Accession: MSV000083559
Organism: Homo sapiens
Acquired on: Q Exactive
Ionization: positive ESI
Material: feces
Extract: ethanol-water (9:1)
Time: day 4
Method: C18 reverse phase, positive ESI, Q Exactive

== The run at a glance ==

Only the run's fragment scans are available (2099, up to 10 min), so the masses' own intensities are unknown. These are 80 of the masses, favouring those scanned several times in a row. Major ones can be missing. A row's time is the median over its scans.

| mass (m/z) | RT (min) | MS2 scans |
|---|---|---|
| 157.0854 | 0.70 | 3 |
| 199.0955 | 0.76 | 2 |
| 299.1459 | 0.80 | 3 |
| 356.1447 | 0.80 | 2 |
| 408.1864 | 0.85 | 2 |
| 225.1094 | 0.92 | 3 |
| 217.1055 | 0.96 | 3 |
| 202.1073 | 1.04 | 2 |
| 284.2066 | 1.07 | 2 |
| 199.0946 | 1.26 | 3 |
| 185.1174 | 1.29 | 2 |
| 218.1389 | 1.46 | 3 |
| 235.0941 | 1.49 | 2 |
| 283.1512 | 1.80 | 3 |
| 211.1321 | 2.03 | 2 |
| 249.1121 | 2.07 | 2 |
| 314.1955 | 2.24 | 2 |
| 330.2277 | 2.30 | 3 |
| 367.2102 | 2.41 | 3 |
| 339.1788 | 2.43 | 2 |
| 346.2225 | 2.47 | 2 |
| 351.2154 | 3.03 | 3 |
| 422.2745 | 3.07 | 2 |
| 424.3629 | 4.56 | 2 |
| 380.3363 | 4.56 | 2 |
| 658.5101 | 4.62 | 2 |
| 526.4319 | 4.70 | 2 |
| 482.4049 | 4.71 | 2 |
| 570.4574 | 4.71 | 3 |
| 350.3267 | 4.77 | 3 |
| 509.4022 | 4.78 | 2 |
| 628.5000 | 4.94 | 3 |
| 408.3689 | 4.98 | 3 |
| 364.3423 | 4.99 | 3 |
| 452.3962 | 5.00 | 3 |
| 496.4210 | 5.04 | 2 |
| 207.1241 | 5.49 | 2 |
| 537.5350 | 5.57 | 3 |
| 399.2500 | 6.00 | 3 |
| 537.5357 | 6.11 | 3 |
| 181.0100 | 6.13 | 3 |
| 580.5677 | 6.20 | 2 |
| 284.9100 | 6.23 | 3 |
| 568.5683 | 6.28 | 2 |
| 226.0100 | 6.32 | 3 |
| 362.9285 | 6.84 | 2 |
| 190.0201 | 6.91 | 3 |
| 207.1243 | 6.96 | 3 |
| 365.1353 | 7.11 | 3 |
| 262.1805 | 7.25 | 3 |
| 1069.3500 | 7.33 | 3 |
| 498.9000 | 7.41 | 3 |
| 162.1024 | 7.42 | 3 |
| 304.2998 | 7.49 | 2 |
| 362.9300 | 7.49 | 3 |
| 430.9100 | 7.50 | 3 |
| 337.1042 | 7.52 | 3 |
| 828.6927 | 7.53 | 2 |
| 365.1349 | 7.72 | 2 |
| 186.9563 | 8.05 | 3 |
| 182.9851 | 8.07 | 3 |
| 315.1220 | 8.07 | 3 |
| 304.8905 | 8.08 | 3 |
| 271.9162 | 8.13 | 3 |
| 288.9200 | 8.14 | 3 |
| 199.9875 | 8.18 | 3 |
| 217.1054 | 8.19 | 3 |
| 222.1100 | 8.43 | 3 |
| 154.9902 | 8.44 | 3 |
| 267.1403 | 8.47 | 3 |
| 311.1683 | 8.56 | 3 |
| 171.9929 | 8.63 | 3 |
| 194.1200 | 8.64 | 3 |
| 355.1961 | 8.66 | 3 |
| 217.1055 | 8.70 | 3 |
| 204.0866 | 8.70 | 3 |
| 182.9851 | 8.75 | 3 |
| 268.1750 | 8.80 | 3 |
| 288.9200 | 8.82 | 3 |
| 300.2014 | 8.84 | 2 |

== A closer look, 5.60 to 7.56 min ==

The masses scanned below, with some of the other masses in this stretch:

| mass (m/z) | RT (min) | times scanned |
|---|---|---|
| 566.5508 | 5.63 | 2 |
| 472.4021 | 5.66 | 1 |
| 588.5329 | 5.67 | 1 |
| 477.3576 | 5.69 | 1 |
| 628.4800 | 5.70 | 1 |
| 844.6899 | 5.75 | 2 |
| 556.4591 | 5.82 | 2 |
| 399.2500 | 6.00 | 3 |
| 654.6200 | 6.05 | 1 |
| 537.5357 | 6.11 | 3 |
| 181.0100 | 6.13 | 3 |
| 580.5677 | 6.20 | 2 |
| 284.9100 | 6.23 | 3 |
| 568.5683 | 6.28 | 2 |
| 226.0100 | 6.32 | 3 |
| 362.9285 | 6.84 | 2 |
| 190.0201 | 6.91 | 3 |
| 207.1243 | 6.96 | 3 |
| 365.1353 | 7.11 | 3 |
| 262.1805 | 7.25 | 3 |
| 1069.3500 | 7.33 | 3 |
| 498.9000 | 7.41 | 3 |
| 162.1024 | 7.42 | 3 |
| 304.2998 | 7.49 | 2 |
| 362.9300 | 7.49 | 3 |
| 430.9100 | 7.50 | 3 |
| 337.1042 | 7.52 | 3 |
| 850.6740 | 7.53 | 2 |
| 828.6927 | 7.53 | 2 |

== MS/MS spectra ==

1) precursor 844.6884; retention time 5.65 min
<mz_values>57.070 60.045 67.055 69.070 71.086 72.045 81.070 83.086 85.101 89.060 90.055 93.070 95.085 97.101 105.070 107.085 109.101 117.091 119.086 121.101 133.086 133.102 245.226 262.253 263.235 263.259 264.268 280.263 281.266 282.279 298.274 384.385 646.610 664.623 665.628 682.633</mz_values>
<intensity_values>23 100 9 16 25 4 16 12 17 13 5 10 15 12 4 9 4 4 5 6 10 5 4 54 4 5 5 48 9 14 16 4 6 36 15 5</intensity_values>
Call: A weak lead: HexCer 42:1;O4, C48H93NO10, [M+H]+.
Assigned peaks: 57.070: C4H9+; 60.045: C2H6NO+; 67.055: C5H7+; 69.070: C5H9+; 71.086: C5H11+; 72.045: C3H6NO+; 81.070: C6H9+; 83.086: C6H11+; 85.101: C6H13+; 90.055: C3H8NO2+; 93.070: C7H9+; 95.085: C7H11+; 97.101: C7H13+; 107.085: C8H11+; 109.101: C8H13+; 117.091: C6H13O2+; 119.086: C9H11+; 121.101: C9H13+; 133.102: C10H13+; 245.226: C18H29+; 262.253: C18H32N+; 264.268: C18H34N+; 280.263: C18H34NO+; 282.279: C18H36NO+; 298.274: C18H36NO2+; 646.610: C42H80NO3+; 664.623: C42H82NO4+; 682.633: C42H84NO5+

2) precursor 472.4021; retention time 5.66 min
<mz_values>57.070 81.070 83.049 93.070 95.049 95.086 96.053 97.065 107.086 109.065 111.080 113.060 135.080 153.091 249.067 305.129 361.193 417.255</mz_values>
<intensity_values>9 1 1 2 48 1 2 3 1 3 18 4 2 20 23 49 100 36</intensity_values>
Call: Ion formula probably C27H54NO5+. Much of the strong signal is not assigned to this ion.

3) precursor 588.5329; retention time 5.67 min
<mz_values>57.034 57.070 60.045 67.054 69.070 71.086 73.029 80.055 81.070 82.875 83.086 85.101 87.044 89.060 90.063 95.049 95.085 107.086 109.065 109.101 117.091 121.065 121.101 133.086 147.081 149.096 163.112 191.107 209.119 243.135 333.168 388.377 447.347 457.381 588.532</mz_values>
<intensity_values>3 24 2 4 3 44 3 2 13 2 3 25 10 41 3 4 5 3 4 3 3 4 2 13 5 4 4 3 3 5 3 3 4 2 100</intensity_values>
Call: A weak lead: Cer 36:1;O2, C36H71NO3, [M+Na]+.
Assigned peaks: 57.034: C3H5O+; 57.070: C4H9+; 60.045: C2H6NO+; 67.054: C5H7+; 69.070: C5H9+; 71.086: C5H11+; 73.029: C3H5O2+; 81.070: C6H9+; 83.086: C6H11+; 85.101: C6H13+; 87.044: C4H7O2+; 95.049: C6H7O+; 95.085: C7H11+; 107.086: C8H11+; 109.065: C7H9O+; 109.101: C8H13+; 117.091: C6H13O2+; 121.065: C8H9O+; 121.101: C9H13+; 147.081: C10H11O+; 149.096: C10H13O+; 163.112: C11H15O+; 388.377: C23H50NO3+; 588.532: C36H71NNaO3+ (precursor)

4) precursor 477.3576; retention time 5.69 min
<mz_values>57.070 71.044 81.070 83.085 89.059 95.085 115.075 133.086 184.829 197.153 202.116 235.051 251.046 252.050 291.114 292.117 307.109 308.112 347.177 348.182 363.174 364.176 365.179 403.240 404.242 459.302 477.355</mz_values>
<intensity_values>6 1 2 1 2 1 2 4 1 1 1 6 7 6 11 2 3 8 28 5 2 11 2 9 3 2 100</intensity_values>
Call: Ion formula probably C27H50NaO5+. This scan alone may not settle the call.

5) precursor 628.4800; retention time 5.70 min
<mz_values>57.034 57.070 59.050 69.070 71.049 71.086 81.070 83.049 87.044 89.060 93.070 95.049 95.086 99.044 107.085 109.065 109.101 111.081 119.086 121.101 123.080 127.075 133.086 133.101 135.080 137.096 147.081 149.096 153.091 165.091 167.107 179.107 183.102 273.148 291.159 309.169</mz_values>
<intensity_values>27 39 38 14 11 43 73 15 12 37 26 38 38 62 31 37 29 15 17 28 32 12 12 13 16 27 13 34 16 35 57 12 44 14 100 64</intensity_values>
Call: Ion formula probably C35H66NO8+.
Assigned peaks: 57.034: C3H5O+; 57.070: C4H9+; 59.050: C3H7O+; 69.070: C5H9+; 71.049: C4H7O+; 71.086: C5H11+; 81.070: C6H9+; 83.049: C5H7O+; 87.044: C4H7O2+; 93.070: C7H9+; 95.049: C6H7O+; 95.086: C7H11+; 99.044: C5H7O2+; 107.085: C8H11+; 109.065: C7H9O+; 109.101: C8H13+; 111.081: C7H11O+; 119.086: C9H11+; 121.101: C9H13+; 123.080: C8H11O+; 127.075: C7H11O2+; 133.101: C10H13+; 135.080: C9H11O+; 137.096: C9H13O+; 147.081: C10H11O+; 149.096: C10H13O+; 153.091: C9H13O2+; 165.091: C10H13O2+; 167.107: C10H15O2+; 179.107: C11H15O2+; 183.102: C10H15O3+; 273.148: C17H21O3+; 291.159: C17H23O4+; 309.169: C17H25O5+

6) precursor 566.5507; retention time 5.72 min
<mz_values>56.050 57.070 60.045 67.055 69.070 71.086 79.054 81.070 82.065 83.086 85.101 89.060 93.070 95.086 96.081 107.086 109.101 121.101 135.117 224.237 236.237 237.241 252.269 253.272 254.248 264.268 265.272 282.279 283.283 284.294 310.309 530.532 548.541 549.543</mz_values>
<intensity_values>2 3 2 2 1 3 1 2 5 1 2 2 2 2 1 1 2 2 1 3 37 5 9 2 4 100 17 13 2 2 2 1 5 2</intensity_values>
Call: Elutes with scan 3, and the two masses fit one molecule, C36H71NO3, as [M+Na]+ there and [M+H]+ here. Level 3: Cer 36:1;O2 | C36H71NO3 | [M+H]+.
Assigned peaks: 82.065: C5H8N+; 236.237: C16H30N+; 252.269: C17H34N+; 254.248: C16H32NO+; 264.268: C18H34N+; 282.279: C18H36NO+; 548.541: C36H70NO2+

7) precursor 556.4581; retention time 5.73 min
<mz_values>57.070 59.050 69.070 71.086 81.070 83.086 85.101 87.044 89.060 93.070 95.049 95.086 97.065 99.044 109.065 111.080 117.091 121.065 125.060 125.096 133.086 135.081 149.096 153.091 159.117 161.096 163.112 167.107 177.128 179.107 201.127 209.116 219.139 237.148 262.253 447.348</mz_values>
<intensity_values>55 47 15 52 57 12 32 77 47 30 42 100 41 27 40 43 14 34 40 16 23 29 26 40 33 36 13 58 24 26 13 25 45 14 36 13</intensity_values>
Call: The ion is C32H62NO6+. This scan alone may not settle the call.
Assigned peaks: 57.070: C4H9+; 59.050: C3H7O+; 69.070: C5H9+; 71.086: C5H11+; 81.070: C6H9+; 83.086: C6H11+; 85.101: C6H13+; 87.044: C4H7O2+; 93.070: C7H9+; 95.049: C6H7O+; 95.086: C7H11+; 97.065: C6H9O+; 99.044: C5H7O2+; 109.065: C7H9O+; 111.080: C7H11O+; 117.091: C6H13O2+; 121.065: C8H9O+; 125.060: C7H9O2+; 125.096: C8H13O+; 135.081: C9H11O+; 149.096: C10H13O+; 153.091: C9H13O2+; 159.117: C12H15+; 161.096: C11H13O+; 163.112: C11H15O+; 167.107: C10H15O2+; 177.128: C12H17O+; 179.107: C11H15O2+; 201.127: C14H17O+; 209.116: C12H17O3+; 219.139: C14H19O2+; 237.148: C14H21O3+; 262.253: C18H32N+

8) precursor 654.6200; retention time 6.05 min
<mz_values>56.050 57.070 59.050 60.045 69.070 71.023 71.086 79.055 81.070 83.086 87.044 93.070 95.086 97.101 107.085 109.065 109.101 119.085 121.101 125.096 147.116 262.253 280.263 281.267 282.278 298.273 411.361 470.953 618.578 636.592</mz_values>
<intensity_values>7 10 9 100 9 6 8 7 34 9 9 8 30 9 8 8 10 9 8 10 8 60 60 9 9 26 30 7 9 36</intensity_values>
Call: Formula candidates: C44H80NO2+ 0.73. Under C44H80NO2+: assigned ions: 411.361 C29H47O+, 298.273 C18H36NO2+, 282.278 C18H36NO+, 280.263 C18H34NO+, 262.253 C18H32N+, 147.116 C11H15+, 125.096 C8H13O+, 121.101 C9H13+, 119.085 C9H11+, 109.101 C8H13+, 109.065 C7H9O+, 107.085 C8H11+, 97.101 C7H13+, 95.086 C7H11+, 93.070 C7H9+, 87.044 C4H7O2+, 83.086 C6H11+, 81.070 C6H9+, 79.055 C6H7+, 71.086 C5H11+, 69.070 C5H9+, 59.050 C3H7O+, 57.070 C4H9+.

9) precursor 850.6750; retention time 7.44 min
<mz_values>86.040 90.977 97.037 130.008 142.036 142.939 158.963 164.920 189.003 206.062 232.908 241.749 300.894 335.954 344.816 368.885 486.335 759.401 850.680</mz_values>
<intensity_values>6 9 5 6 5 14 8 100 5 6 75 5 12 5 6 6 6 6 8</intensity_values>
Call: Ion formula probably C48H93NNaO9+. This scan alone may not settle the call. Much of the strong signal is not assigned to this ion.

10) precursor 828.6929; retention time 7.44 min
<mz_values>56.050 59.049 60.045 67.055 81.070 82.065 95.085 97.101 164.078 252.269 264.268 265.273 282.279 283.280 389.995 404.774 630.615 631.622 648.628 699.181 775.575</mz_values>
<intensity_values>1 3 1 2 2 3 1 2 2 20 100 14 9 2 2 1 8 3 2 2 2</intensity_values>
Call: [M+H]+ of HexCer 42:1;O3, C48H93NO9.
Assigned peaks: 252.269: C17H34N+; 264.268: C18H34N+; 282.279: C18H36NO+; 630.615: C42H80NO2+

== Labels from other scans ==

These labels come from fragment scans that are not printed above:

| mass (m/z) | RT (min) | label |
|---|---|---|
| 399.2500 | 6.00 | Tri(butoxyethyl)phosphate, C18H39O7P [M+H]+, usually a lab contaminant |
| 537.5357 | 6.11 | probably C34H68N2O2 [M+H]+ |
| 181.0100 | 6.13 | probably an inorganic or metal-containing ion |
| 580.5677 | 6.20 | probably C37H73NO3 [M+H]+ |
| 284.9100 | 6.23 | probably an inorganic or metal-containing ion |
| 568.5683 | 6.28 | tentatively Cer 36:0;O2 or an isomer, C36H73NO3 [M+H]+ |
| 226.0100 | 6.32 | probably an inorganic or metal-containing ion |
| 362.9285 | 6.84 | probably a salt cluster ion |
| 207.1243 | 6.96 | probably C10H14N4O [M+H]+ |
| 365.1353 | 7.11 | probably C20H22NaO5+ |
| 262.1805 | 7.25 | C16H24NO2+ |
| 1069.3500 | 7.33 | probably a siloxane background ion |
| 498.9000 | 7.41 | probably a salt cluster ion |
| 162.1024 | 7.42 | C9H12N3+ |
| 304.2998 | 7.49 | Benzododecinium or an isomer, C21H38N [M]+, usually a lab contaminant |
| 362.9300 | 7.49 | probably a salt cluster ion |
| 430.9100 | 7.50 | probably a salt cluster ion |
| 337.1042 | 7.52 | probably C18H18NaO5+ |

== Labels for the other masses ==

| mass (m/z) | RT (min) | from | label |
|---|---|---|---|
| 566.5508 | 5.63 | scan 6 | Cer 36:1;O2, C36H71NO3 [M+H]+ |
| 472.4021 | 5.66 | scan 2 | tentatively C27H54NO5+ (the spectrum may be mixed) |
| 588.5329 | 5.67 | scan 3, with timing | probably [M+Na]+ of the molecule that gives 566.5508 (Cer 36:1;O2) |
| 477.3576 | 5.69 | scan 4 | tentatively C27H50NaO5+ |
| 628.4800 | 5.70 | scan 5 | tentatively C35H66NO8+ |
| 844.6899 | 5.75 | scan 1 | tentatively HexCer 42:1;O4, C48H93NO10 [M+H]+ |
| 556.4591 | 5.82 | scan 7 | probably C32H62NO6+ |
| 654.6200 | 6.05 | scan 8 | no label |
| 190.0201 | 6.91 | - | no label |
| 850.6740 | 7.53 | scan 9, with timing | probably [M+Na]+ of the molecule that gives 828.6927 (HexCer 42:1;O3) |
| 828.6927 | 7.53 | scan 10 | HexCer 42:1;O3, C48H93NO9 [M+H]+ |

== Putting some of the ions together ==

- At 5.63 min, 2 masses probably come from one molecule, Cer 36:1;O2 (C36H71NO3): 566.5508 [M+H]+ and 588.5329 [M+Na]+.
- At 7.53 min, 2 masses probably come from one molecule, HexCer 42:1;O3 (C48H93NO9): 828.6927 [M+H]+ and 850.6740 [M+Na]+.